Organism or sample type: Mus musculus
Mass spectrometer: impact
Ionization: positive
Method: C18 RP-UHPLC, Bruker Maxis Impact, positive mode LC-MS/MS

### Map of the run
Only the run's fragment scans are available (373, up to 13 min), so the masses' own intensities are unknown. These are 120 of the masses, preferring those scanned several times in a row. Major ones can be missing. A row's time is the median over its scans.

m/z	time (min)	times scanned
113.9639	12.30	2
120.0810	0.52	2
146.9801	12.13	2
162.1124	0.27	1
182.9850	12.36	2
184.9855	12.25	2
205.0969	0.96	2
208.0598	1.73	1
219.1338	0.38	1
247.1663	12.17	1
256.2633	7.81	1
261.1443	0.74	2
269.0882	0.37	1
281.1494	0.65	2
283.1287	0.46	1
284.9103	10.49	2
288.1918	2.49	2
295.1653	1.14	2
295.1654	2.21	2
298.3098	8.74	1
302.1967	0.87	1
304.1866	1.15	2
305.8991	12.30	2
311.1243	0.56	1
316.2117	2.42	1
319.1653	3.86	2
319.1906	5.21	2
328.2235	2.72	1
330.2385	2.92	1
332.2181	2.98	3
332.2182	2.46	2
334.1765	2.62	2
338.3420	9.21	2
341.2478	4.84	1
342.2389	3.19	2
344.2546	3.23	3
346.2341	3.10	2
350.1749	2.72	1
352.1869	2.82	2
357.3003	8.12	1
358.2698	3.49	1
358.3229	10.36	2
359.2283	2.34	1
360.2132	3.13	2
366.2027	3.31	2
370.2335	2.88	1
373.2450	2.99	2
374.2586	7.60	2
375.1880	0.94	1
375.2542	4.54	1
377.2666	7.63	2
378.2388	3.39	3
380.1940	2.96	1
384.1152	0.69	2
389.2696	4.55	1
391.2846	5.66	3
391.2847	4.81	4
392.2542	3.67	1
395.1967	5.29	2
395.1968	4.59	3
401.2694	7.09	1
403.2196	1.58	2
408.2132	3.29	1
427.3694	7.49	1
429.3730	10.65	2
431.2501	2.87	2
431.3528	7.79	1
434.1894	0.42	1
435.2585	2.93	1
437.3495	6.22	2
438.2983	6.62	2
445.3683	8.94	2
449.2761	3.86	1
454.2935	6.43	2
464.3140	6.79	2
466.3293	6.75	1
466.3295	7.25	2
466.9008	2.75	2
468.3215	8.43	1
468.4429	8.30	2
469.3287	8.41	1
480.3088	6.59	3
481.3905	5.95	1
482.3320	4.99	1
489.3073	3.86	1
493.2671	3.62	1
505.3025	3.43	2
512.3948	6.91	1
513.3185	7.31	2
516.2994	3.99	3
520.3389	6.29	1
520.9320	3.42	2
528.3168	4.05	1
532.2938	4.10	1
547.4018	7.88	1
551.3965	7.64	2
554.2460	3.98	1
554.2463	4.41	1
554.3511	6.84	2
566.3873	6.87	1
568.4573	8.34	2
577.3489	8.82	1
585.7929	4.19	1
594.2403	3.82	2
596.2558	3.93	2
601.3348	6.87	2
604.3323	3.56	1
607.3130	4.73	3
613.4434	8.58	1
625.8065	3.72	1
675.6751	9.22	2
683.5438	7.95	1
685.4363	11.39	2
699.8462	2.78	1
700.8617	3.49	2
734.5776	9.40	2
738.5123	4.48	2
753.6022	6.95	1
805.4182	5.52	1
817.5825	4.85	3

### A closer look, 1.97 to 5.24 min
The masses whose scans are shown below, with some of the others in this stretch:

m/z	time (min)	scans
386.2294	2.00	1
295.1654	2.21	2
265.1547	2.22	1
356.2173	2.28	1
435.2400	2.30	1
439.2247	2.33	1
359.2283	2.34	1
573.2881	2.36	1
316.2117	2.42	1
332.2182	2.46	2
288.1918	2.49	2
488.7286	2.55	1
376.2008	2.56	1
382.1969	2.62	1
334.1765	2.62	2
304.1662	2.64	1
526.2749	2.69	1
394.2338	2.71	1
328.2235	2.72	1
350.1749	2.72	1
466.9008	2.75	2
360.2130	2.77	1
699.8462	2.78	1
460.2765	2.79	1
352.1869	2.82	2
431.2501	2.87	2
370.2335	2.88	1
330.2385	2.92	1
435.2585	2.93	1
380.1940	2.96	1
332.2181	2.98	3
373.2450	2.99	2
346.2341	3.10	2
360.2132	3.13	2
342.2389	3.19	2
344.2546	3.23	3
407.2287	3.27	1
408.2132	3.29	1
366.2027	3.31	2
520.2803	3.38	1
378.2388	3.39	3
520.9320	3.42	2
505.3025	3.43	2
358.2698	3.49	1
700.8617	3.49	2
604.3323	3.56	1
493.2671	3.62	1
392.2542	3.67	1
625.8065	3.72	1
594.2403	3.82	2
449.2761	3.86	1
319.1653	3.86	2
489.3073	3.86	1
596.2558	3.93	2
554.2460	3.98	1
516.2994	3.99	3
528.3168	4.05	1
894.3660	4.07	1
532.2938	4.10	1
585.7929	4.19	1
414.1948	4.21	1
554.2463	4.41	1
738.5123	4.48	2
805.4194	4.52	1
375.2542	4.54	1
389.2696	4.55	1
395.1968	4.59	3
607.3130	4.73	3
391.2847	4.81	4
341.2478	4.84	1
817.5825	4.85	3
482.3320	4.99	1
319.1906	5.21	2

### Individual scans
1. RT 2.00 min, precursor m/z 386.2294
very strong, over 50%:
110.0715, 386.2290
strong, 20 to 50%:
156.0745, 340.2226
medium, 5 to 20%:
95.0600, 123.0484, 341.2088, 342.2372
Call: Tentative composition C18H32N3O6+. Class: Carboxylic acids and derivatives.
Annotated peaks:
386.2290 C18H32N3O6+ (precursor)
340.2226 C17H30N3O4+ (loss of CH2O2)
110.0715 C5H8N3+
95.0600 C5H7N2+

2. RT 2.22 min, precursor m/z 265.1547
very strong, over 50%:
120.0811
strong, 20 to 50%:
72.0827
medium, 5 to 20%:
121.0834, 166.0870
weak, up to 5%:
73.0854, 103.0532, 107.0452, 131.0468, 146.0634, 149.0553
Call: Likely formula C14H20N2O3 ([M+H]+, ion C14H21N2O3+). Class: Carboxylic acids and derivatives. This scan alone may not settle the call.
Annotated peaks:
166.0870 C9H12NO2+ (loss of C5H9NO)
120.0811 C8H10N+

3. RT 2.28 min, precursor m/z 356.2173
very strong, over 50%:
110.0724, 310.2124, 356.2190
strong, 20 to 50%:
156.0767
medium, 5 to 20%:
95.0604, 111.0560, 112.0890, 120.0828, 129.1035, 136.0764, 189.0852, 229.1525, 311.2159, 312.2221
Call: Likely formula C17H29N3O5 ([M+H]+, ion C17H30N3O5+). Class: Carboxylic acids and derivatives. This scan alone may not settle the call.
Annotated peaks:
356.2190 C17H30N3O5+ (precursor)
310.2124 C16H28N3O3+ (loss of CH2O2)
156.0767 C6H10N3O2+
136.0764 C8H10NO+
111.0560 C5H7N2O+
95.0604 C5H7N2+

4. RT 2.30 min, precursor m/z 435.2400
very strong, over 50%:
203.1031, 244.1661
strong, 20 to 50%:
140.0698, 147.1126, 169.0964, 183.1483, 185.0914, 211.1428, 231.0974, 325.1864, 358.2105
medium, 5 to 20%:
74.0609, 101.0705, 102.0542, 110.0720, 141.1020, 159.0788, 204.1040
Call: Probably not a sample metabolite as such: magnesium adduct ion, MgC15H38N3O8Na+.

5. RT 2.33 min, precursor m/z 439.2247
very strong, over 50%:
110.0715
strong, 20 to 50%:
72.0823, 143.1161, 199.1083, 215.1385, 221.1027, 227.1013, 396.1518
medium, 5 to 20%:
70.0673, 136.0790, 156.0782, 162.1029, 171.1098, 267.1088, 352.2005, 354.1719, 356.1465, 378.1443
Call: Low-mass fragments fit 162.1029 C9H12N3+, 110.0715 C5H8N3+.

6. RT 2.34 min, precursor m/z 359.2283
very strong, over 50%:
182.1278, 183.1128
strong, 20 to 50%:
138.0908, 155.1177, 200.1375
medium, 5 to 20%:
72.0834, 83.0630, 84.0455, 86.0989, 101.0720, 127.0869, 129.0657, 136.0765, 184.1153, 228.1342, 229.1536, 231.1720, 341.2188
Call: [M+H]+ of C16H30N4O5; a weak lead is Gln-Val-Leu, CC(C)CC(NC(=O)C(NC(=O)C(N)CCC(N)=O)C(C)C)C(=O)O or something close to it. Class: Carboxylic acids and derivatives.
Ranked candidates for C16H30N4O5 [M+H]+:
Gln-Val-Leu, CC(C)CC(NC(=O)C(NC(=O)C(N)CCC(N)=O)C(C)C)C(=O)O, p=0.37
Gln-Val-Ile, CCC(C)C(NC(=O)C(NC(=O)C(N)CCC(N)=O)C(C)C)C(=O)O, p=0.11
something else, p=0.52
Annotated peaks:
341.2188 C16H29N4O4+ (loss of H2O)
228.1342 C10H18N3O3+
183.1128 C9H15N2O2+
155.1177 C8H15N2O+
138.0908 C8H12NO+
136.0765 C8H10NO+
129.0657 C5H9N2O2+
127.0869 C6H11N2O+

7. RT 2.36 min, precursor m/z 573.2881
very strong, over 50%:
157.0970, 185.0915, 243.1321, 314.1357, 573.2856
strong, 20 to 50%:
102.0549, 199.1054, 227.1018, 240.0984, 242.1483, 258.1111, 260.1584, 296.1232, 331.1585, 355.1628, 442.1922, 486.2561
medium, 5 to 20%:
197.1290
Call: Likely formula C24H40N6O10 ([M+H]+, ion C24H41N6O10+). Class: Polypeptides.
Ranked candidates for C24H40N6O10 [M+H]+:
CC(C)CC(NC(=O)C(CCC(N)=O)NC(=O)C(CCC(=O)O)NC(=O)C1CCCN1C(=O)C(N)CO)C(=O)O (in silico), p=0.11
CCC(C)C(NC(=O)C(CCC(N)=O)NC(=O)C(CCC(=O)O)NC(=O)C1CCCN1C(=O)C(N)CO)C(=O)O (in silico), p=0.03
something else, p=0.86
Annotated peaks:
573.2856 C24H41N6O10+ (precursor)
486.2561 C21H36N5O8+ (loss of C3H5NO2)
442.1922 C18H28N5O8+
355.1628 C17H25NO7+•
296.1232 C13H18N3O5+
258.1111 C13H14N4O2+•
243.1321 C9H17N5O3+•
242.1483 C9H18N6O2+•
240.0984 C10H14N3O4+
227.1018 C10H15N2O4+
199.1054 C7H13N5O2+•
197.1290 C10H17N2O2+
185.0915 C8H13N2O3+
157.0970 C7H13N2O2+
102.0549 C4H8NO2+

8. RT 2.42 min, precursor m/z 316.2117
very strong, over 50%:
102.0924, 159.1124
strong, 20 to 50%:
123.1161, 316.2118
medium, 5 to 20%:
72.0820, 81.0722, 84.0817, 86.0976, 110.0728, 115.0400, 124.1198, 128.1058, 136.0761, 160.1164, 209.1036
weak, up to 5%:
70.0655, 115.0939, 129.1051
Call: Composition C16H30NO5+; not identified further. This scan alone may not settle the call.

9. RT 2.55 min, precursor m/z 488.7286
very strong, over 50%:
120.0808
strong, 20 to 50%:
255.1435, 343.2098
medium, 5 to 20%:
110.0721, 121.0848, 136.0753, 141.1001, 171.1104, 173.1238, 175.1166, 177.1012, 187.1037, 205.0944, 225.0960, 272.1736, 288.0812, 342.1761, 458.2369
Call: Low-mass fragments fit 120.0808 C8H10N+.

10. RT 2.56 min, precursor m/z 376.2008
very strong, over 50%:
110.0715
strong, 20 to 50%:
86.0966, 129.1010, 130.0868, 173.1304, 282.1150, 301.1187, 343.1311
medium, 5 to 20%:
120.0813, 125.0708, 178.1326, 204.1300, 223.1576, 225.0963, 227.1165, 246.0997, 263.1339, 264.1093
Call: Low-mass fragments fit 130.0868 C6H12NO2+, 125.0708 C6H9N2O+, 120.0813 C8H10N+, 110.0715 C5H8N3+, 86.0966 C5H12N+.

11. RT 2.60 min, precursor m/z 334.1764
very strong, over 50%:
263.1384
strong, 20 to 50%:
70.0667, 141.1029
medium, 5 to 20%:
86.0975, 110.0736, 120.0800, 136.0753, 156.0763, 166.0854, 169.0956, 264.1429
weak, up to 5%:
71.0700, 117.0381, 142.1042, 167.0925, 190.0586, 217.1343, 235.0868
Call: Likely Ala-Pro-Phe, CC(N)C(=O)N1CCCC1C(=O)NC(Cc1ccccc1)C(=O)O or a close isomer (C17H23N3O4, [M+H]+). Class: Polypeptides.
Annotated peaks:
263.1384 C14H19N2O3+ (loss of C3H5NO)
217.1343 C13H17N2O+
166.0854 C9H12NO2+
156.0763 C6H10N3O2+
141.1029 C7H13N2O+
136.0753 C8H10NO+
120.0800 C8H10N+

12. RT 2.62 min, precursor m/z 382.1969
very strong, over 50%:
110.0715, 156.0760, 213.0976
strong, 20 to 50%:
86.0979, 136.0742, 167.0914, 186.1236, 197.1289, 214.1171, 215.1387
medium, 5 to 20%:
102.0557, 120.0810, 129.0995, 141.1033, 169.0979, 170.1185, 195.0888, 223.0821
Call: [M+H]+ of C18H27N3O6; a weak lead is Leu-Tyr-Ser, CC(C)CC(N)C(=O)NC(Cc1ccc(O)cc1)C(=O)NC(CO)C(=O)O or something close to it. This scan alone may not settle the call.
Annotated peaks:
215.1387 C10H19N2O3+
197.1289 C10H17N2O2+
195.0888 C10H13NO3+•
186.1236 C8H16N3O2+
170.1185 C9H16NO2+
169.0979 C8H13N2O2+
167.0914 C6H15O5+
156.0760 C6H10N3O2+
120.0810 C8H10N+
110.0715 C5H8N3+
102.0557 C4H8NO2+

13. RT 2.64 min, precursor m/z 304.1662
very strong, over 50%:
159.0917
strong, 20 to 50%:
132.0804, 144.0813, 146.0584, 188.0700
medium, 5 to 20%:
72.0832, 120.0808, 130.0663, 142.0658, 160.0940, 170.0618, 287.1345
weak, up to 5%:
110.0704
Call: Likely tryptophylvaline, CC(C)C(NC(=O)C(N)Cc1c[nH]c2ccccc12)C(=O)O or a close isomer (C16H21N3O3, [M+H]+). Class: Carboxylic acids and derivatives.
Annotated peaks:
188.0700 C11H10NO2+
159.0917 C10H11N2+
144.0813 C10H10N+
142.0658 C10H8N+
132.0804 C9H10N+
120.0808 C8H10N+
110.0704 C5H8N3+

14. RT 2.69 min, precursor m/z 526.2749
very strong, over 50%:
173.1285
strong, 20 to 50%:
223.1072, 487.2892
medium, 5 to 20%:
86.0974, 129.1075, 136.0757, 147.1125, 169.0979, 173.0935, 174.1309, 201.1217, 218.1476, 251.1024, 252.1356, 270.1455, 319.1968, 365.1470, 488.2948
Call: Low-mass fragments fit 173.1285 C8H17N2O2+, 147.1125 C6H15N2O2+, 136.0757 C8H10NO+.

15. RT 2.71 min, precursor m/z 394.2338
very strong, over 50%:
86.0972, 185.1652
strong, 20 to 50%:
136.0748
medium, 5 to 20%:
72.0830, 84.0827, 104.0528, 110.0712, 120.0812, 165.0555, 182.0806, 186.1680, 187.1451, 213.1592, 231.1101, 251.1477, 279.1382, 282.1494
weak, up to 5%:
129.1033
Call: Likely formula C20H31N3O5 ([M+H]+, ion C20H32N3O5+). Class: Polypeptides.
Ranked candidates for C20H31N3O5 [M+H]+:
Ile-Val-Tyr, CCC(C)C(N)C(=O)NC(C(=O)NC(Cc1ccc(O)cc1)C(=O)O)C(C)C, p=0.06
Val-Ile-Tyr, CCC(C)C(NC(=O)C(N)C(C)C)C(=O)NC(Cc1ccc(O)cc1)C(=O)O, p=0.05
something else, p=0.89
Annotated peaks:
282.1494 C18H20NO2+
279.1382 C19H19O2+
213.1592 C11H21N2O2+
187.1451 C9H19N2O2+
185.1652 C10H21N2O+
182.0806 C9H12NO3+
165.0555 C9H9O3+
136.0748 C8H10NO+
120.0812 C8H10N+
110.0712 C5H8N3+
86.0972 C5H12N+

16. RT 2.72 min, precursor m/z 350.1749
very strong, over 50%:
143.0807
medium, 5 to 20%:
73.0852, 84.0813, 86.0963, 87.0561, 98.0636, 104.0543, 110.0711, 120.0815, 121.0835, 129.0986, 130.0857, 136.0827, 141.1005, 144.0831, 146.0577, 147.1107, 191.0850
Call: [M+H]+ of C14H27N3O5S; a weak lead is Ser-Met-Leu, CSCCC(NC(=O)C(N)CO)C(=O)NC(CC(C)C)C(=O)O or something close to it. Class: Carboxylic acids and derivatives.
Ranked candidates for C14H27N3O5S [M+H]+:
Ser-Met-Leu, CSCCC(NC(=O)C(N)CO)C(=O)NC(CC(C)C)C(=O)O, p=0.10
Ser-Met-Ile, CCC(C)C(NC(=O)C(CCSC)NC(=O)C(N)CO)C(=O)O, p=0.05
something else, p=0.85
Annotated peaks:
191.0850 C7H15N2O2S+
143.0807 C6H11N2O2+
130.0857 C6H12NO2+
120.0815 C8H10N+
110.0711 C5H8N3+
87.0561 C3H7N2O+
86.0963 C5H12N+
84.0813 C5H10N+

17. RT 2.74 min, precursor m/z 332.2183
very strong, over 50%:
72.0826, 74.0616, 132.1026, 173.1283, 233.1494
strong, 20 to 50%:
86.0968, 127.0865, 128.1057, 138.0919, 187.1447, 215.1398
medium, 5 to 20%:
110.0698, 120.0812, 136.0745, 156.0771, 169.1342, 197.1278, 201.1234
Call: Likely formula C15H29N3O5 ([M+H]+, ion C15H30N3O5+).
Ranked candidates for C15H29N3O5 [M+H]+:
Val-Thr-Ile, CCC(C)C(NC(=O)C(NC(=O)C(N)C(C)C)C(C)O)C(=O)O, p=0.09
Val-Thr-Leu, CC(C)CC(NC(=O)C(NC(=O)C(N)C(C)C)C(C)O)C(=O)O, p=0.04
something else, p=0.87
Annotated peaks:
233.1494 C10H21N2O4+ (loss of C5H9NO)
215.1398 C10H19N2O3+
201.1234 C9H17N2O3+
197.1278 C10H17N2O2+
187.1447 C9H19N2O2+
173.1283 C8H17N2O2+
169.1342 C9H17N2O+
156.0771 C6H10N3O2+
138.0919 C8H12NO+
132.1026 C6H14NO2+
127.0865 C6H11N2O+
120.0812 C8H10N+
86.0968 C5H12N+

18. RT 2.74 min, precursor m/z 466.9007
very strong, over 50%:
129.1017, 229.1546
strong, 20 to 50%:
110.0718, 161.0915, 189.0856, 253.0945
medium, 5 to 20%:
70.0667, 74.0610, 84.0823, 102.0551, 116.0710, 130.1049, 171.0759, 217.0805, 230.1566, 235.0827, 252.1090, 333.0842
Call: Low-mass fragments fit 171.0759 C7H11N2O3+, 161.0915 C6H13N2O3+, 116.0710 C5H10NO2+, 102.0551 C4H8NO2+.

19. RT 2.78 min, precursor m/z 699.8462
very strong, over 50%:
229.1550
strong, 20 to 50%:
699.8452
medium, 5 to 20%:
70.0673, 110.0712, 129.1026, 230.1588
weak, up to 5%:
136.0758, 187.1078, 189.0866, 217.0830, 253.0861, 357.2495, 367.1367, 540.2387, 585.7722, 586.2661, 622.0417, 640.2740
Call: Low-mass fragments fit 129.1026 C6H13N2O+, 110.0712 C5H8N3+.

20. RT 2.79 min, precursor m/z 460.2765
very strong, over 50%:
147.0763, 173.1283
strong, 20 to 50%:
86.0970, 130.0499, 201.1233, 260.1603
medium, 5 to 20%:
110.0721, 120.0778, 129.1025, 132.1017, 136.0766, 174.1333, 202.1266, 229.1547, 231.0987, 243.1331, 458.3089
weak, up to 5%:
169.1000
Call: Likely formula C20H37N5O7 ([M+H]+, ion C20H38N5O7+).
Annotated peaks:
260.1603 C11H22N3O4+
243.1331 C11H19N2O4+
229.1547 C11H21N2O3+
201.1233 C9H17N2O3+
173.1283 C8H17N2O2+
147.0763 C5H11N2O3+
136.0766 C8H10NO+
132.1017 C6H14NO2+
130.0499 C5H8NO3+
129.1025 C6H13N2O+
110.0721 C5H8N3+
86.0970 C5H12N+

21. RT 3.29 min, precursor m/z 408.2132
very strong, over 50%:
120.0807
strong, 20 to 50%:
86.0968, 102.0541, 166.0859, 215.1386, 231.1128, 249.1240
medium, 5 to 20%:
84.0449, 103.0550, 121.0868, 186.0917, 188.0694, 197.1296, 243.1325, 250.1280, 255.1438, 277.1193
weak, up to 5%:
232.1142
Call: Likely formula C20H29N3O6 ([M+H]+, ion C20H30N3O6+). Class: Polypeptides.
Ranked candidates for C20H29N3O6 [M+H]+:
Glu-Phe-Leu, CC(C)CC(NC(=O)C(Cc1ccccc1)NC(=O)C(N)CCC(=O)O)C(=O)O, p=0.46
Glu-Phe-Ile, CCC(C)C(NC(=O)C(Cc1ccccc1)NC(=O)C(N)CCC(=O)O)C(=O)O, p=0.13
something else, p=0.41
Annotated peaks:
277.1193 C14H17N2O4+
249.1240 C13H17N2O3+
231.1128 C13H15N2O2+
215.1386 C10H19N2O3+
186.0917 C12H12NO+
166.0859 C9H12NO2+
120.0807 C8H10N+
102.0541 C4H8NO2+
86.0968 C5H12N+
84.0449 C4H6NO+

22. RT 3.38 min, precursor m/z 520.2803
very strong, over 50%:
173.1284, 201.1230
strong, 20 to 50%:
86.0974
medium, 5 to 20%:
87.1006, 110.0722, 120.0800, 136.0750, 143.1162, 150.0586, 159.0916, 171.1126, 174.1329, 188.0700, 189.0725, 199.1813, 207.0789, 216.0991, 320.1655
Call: Likely formula C22H41N5O7S ([M+H]+, ion C22H42N5O7S+). Class: Polypeptides.
Annotated peaks:
201.1230 C9H17N2O3+
199.1813 C11H23N2O+
188.0700 C11H10NO2+
173.1284 C8H17N2O2+
171.1126 C8H15N2O2+
159.0916 C10H11N2+
150.0586 C5H12NO2S+
136.0750 C8H10NO+
120.0800 C8H10N+
110.0722 C5H8N3+
86.0974 C5H12N+

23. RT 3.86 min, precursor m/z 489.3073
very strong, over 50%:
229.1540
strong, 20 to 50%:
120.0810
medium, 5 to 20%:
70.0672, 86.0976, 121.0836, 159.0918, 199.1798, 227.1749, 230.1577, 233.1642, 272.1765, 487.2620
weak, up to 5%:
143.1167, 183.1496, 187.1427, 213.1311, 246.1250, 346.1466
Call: Likely formula C26H40N4O5 ([M+H]+, ion C26H41N4O5+).
Ranked candidates for C26H40N4O5 [M+H]+:
CCC(C)C(NC(=O)C1CCCN1C(=O)C(NC(=O)C(N)Cc1ccccc1)C(C)CC)C(=O)O (in silico), p=0.07
CCC(C)C(NC(=O)C1CCCN1C(=O)C(CC(C)C)NC(=O)C(N)Cc1ccccc1)C(=O)O (in silico), p=0.05
CCC(C)C(NC(=O)C(N)Cc1ccccc1)C(=O)N1CCCC1C(=O)NC(CC(C)C)C(=O)O (in silico), p=0.04
something else, p=0.84
Annotated peaks:
272.1765 C16H22N3O+
233.1642 C14H21N2O+
229.1540 C11H21N2O3+
227.1749 C12H23N2O2+
199.1798 C11H23N2O+
159.0918 C10H11N2+
120.0810 C8H10N+

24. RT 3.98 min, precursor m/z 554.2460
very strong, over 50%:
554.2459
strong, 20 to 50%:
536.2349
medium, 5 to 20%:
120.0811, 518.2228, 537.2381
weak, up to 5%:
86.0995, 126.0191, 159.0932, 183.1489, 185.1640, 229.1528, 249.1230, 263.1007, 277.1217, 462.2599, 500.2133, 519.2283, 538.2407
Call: Level 4: C27H34FN7O3P+.
Annotated peaks:
554.2459 C27H34FN7O3P+ (precursor)
263.1007 C7H16N6O3P+

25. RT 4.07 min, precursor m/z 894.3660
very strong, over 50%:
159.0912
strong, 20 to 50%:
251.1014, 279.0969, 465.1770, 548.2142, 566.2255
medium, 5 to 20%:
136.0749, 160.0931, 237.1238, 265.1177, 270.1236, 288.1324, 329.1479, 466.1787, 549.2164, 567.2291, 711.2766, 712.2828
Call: Likely formula C46H51N7O12 ([M+H]+, ion C46H52N7O12+). Class: Polypeptides.
Ranked candidates for C46H51N7O12 [M+H]+:
CC(O)C(NC(=O)C(Cc1c[nH]c2ccccc12)NC(=O)C(Cc1ccc(O)cc1)NC(=O)C(N)CC(=O)O)C(=O)NC(Cc1ccc(O)cc1)C(=O)NC(Cc1ccccc1)C(=O)O (in silico), p=0.21
something else, p=0.79
Annotated peaks:
712.2828 C34H42N5O12+
711.2766 C37H39N6O9+
279.0969 C13H15N2O5+
270.1236 C15H16N3O2+
265.1177 C13H17N2O4+
251.1014 C10H13N5O3+•
237.1238 C12H17N2O3+
159.0912 C10H11N2+
136.0749 C8H10NO+

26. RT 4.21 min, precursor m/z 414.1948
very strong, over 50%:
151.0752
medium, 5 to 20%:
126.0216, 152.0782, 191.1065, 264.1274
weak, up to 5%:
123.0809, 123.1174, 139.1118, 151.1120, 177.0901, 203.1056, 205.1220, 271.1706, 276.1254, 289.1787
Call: Composition C20H32NO6S+; not identified further. Class: Benzopyrans.
Annotated peaks:
264.1274 C11H22NO4S+
191.1065 C12H15O2+
151.0752 C9H11O2+
126.0216 C2H8NO3S+

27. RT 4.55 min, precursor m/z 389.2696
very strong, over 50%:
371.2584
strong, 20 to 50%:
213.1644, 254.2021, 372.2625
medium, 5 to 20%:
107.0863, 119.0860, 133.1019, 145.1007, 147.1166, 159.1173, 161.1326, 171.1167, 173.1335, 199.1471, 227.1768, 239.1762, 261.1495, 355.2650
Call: Composition C24H37O4+; not identified further. Class: Steroids and steroid derivatives.
Ranked candidates for C24H40O6 [M+H-2H2O]+:
CC(CCC(=O)OO)C1CCC2C3C(O)CC4CC(O)CCC4(C)C3CC(O)C12C, p=0.10
alpha-Phocaecholic acid, CC(CC(O)C(=O)O)C1CCC2C3C(O)CC4CC(O)CCC4(C)C3CC(O)C12C, p=0.07
something else, p=0.83
Annotated peaks:
371.2584 C24H35O3+ (loss of H2O)
261.1495 C16H21O3+
254.2021 C19H26+•
213.1644 C16H21+
173.1335 C13H17+
171.1167 C13H15+
161.1326 C12H17+
159.1173 C12H15+
147.1166 C11H15+
145.1007 C11H13+
133.1019 C10H13+
119.0860 C9H11+
107.0863 C8H11+

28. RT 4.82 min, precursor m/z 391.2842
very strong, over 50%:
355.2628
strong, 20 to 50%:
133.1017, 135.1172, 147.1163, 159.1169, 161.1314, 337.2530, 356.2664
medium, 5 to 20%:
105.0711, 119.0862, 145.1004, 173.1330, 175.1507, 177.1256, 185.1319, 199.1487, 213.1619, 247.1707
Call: Likely formula C24H38O4 ([M+H]+, ion C24H39O4+). Class: Steroids and steroid derivatives.
Ranked candidates:
CC(CCC(=O)O)C1CCC2C3CC(=O)C4CC(O)CCC4(C)C3CCC12C as [M+H]+, p=0.16
3beta,7beta-Dihydroxychol-5-en-24-oic Acid, CC(CCC(=O)O)C1CCC2C3C(O)C=C4CC(O)CCC4(C)C3CCC12C as [M+H]+, p=0.06
Muricholic acid, CC(CCC(=O)O)C1CCC2C3C(O)C(O)C4CC(O)CCC4(C)C3CCC12C as [M+H-H2O]+, p=0.04
12alpha-hydroxy-3-oxo-5beta-cholan-24-oate, CC(CCC(=O)O)C1CCC2C3CCC4CC(=O)CCC4(C)C3CC(O)C12C as [M+H]+, p=0.04
something else, p=0.70
Annotated peaks:
355.2628 C24H35O2+ (loss of 2 H2O)
337.2530 C24H33O+ (loss of 3 H2O)
199.1487 C15H19+
185.1319 C14H17+
173.1330 C13H17+
159.1169 C12H15+
147.1163 C11H15+
145.1004 C11H13+
135.1172 C10H15+
133.1017 C10H13+
119.0862 C9H11+

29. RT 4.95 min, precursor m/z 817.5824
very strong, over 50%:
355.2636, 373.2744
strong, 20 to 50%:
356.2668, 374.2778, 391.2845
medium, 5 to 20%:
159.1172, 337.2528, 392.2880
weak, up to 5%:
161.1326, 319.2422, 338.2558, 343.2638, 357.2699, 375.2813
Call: Composition C48H81O10+; not identified further.
Annotated peaks:
391.2845 C24H39O4+
373.2744 C24H37O3+
355.2636 C24H35O2+
337.2528 C24H33O+
159.1172 C12H15+

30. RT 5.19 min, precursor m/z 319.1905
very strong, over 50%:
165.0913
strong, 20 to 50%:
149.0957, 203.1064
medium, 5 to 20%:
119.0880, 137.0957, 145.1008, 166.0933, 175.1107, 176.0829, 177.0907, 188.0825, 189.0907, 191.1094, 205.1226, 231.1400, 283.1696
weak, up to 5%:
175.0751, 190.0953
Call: Likely formula C19H26O4 ([M+H]+, ion C19H27O4+).
Ranked candidates for C19H26O4 [M+H]+:
Cc1c(C)c2c(c(C)c1O)C=CC(C)(CCCC(C)C(=O)O)O2 (in silico), p=0.12
something else, p=0.88
Annotated peaks:
283.1696 C19H23O2+ (loss of 2 H2O)
205.1226 C13H17O2+
203.1064 C13H15O2+
189.0907 C12H13O2+
177.0907 C11H13O2+
175.0751 C11H11O2+
165.0913 C10H13O2+
149.0957 C10H13O+
145.1008 C11H13+
137.0957 C9H13O+

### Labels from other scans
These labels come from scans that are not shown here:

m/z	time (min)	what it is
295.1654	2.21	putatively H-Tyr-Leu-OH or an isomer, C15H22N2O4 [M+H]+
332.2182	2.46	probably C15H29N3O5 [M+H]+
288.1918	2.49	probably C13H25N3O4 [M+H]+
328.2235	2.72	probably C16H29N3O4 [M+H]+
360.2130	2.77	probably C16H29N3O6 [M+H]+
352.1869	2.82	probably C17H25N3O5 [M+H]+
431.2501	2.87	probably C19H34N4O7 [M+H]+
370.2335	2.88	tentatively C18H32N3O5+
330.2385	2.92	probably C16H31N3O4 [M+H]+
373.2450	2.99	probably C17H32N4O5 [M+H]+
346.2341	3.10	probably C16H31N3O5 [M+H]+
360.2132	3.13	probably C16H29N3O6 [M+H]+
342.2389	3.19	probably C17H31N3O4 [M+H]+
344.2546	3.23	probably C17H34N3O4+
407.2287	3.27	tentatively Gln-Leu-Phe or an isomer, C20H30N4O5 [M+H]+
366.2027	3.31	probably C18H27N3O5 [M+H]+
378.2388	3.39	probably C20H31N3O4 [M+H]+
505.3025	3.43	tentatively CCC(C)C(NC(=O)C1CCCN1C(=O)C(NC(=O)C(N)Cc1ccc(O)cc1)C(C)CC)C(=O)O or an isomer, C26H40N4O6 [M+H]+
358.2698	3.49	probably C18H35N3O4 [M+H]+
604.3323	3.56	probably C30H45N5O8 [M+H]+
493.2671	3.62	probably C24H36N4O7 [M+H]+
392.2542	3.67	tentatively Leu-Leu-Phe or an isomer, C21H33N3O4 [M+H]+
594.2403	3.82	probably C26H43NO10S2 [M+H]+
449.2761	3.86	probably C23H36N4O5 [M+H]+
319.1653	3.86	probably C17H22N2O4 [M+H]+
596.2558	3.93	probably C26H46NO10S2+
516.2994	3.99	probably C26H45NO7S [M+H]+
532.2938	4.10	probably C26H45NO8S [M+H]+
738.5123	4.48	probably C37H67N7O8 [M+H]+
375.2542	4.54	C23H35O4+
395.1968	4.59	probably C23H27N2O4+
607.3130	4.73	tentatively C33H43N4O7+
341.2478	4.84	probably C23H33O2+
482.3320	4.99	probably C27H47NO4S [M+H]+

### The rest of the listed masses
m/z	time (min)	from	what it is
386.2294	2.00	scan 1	tentatively C18H32N3O6+
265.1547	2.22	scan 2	probably C14H20N2O3 [M+H]+
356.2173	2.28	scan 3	probably C17H29N3O5 [M+H]+
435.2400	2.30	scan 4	probably a magnesium adduct ion
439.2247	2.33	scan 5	unknown
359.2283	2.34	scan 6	tentatively Gln-Val-Leu or an isomer, C16H30N4O5 [M+H]+
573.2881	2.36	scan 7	probably C24H40N6O10 [M+H]+
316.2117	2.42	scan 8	probably C16H30NO5+
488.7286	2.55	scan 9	unknown
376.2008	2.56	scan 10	unknown
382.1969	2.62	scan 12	tentatively Leu-Tyr-Ser or an isomer, C18H27N3O6 [M+H]+
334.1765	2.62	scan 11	likely Ala-Pro-Phe or an isomer, C17H23N3O4 [M+H]+
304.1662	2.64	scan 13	likely tryptophylvaline or an isomer, C16H21N3O3 [M+H]+
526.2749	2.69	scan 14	unknown
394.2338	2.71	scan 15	probably C20H31N3O5 [M+H]+
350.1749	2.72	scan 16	tentatively Ser-Met-Leu or an isomer, C14H27N3O5S [M+H]+
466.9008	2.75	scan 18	unknown
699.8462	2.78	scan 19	unknown
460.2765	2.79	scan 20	probably C20H37N5O7 [M+H]+
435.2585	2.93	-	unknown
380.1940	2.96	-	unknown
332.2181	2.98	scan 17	probably C15H29N3O5 [M+H]+
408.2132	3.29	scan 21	probably C20H29N3O6 [M+H]+
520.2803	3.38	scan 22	probably C22H41N5O7S [M+H]+
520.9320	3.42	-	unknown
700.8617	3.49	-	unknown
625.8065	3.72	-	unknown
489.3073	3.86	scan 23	probably C26H40N4O5 [M+H]+
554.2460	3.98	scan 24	C27H34FN7O3P+
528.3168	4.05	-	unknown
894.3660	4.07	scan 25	probably C46H51N7O12 [M+H]+
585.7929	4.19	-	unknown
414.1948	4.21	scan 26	C20H32NO6S+
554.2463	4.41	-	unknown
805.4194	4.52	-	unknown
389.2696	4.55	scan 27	C24H37O4+
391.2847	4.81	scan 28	probably C24H38O4 [M+H]+
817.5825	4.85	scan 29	C48H81O10+
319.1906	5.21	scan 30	probably C19H26O4 [M+H]+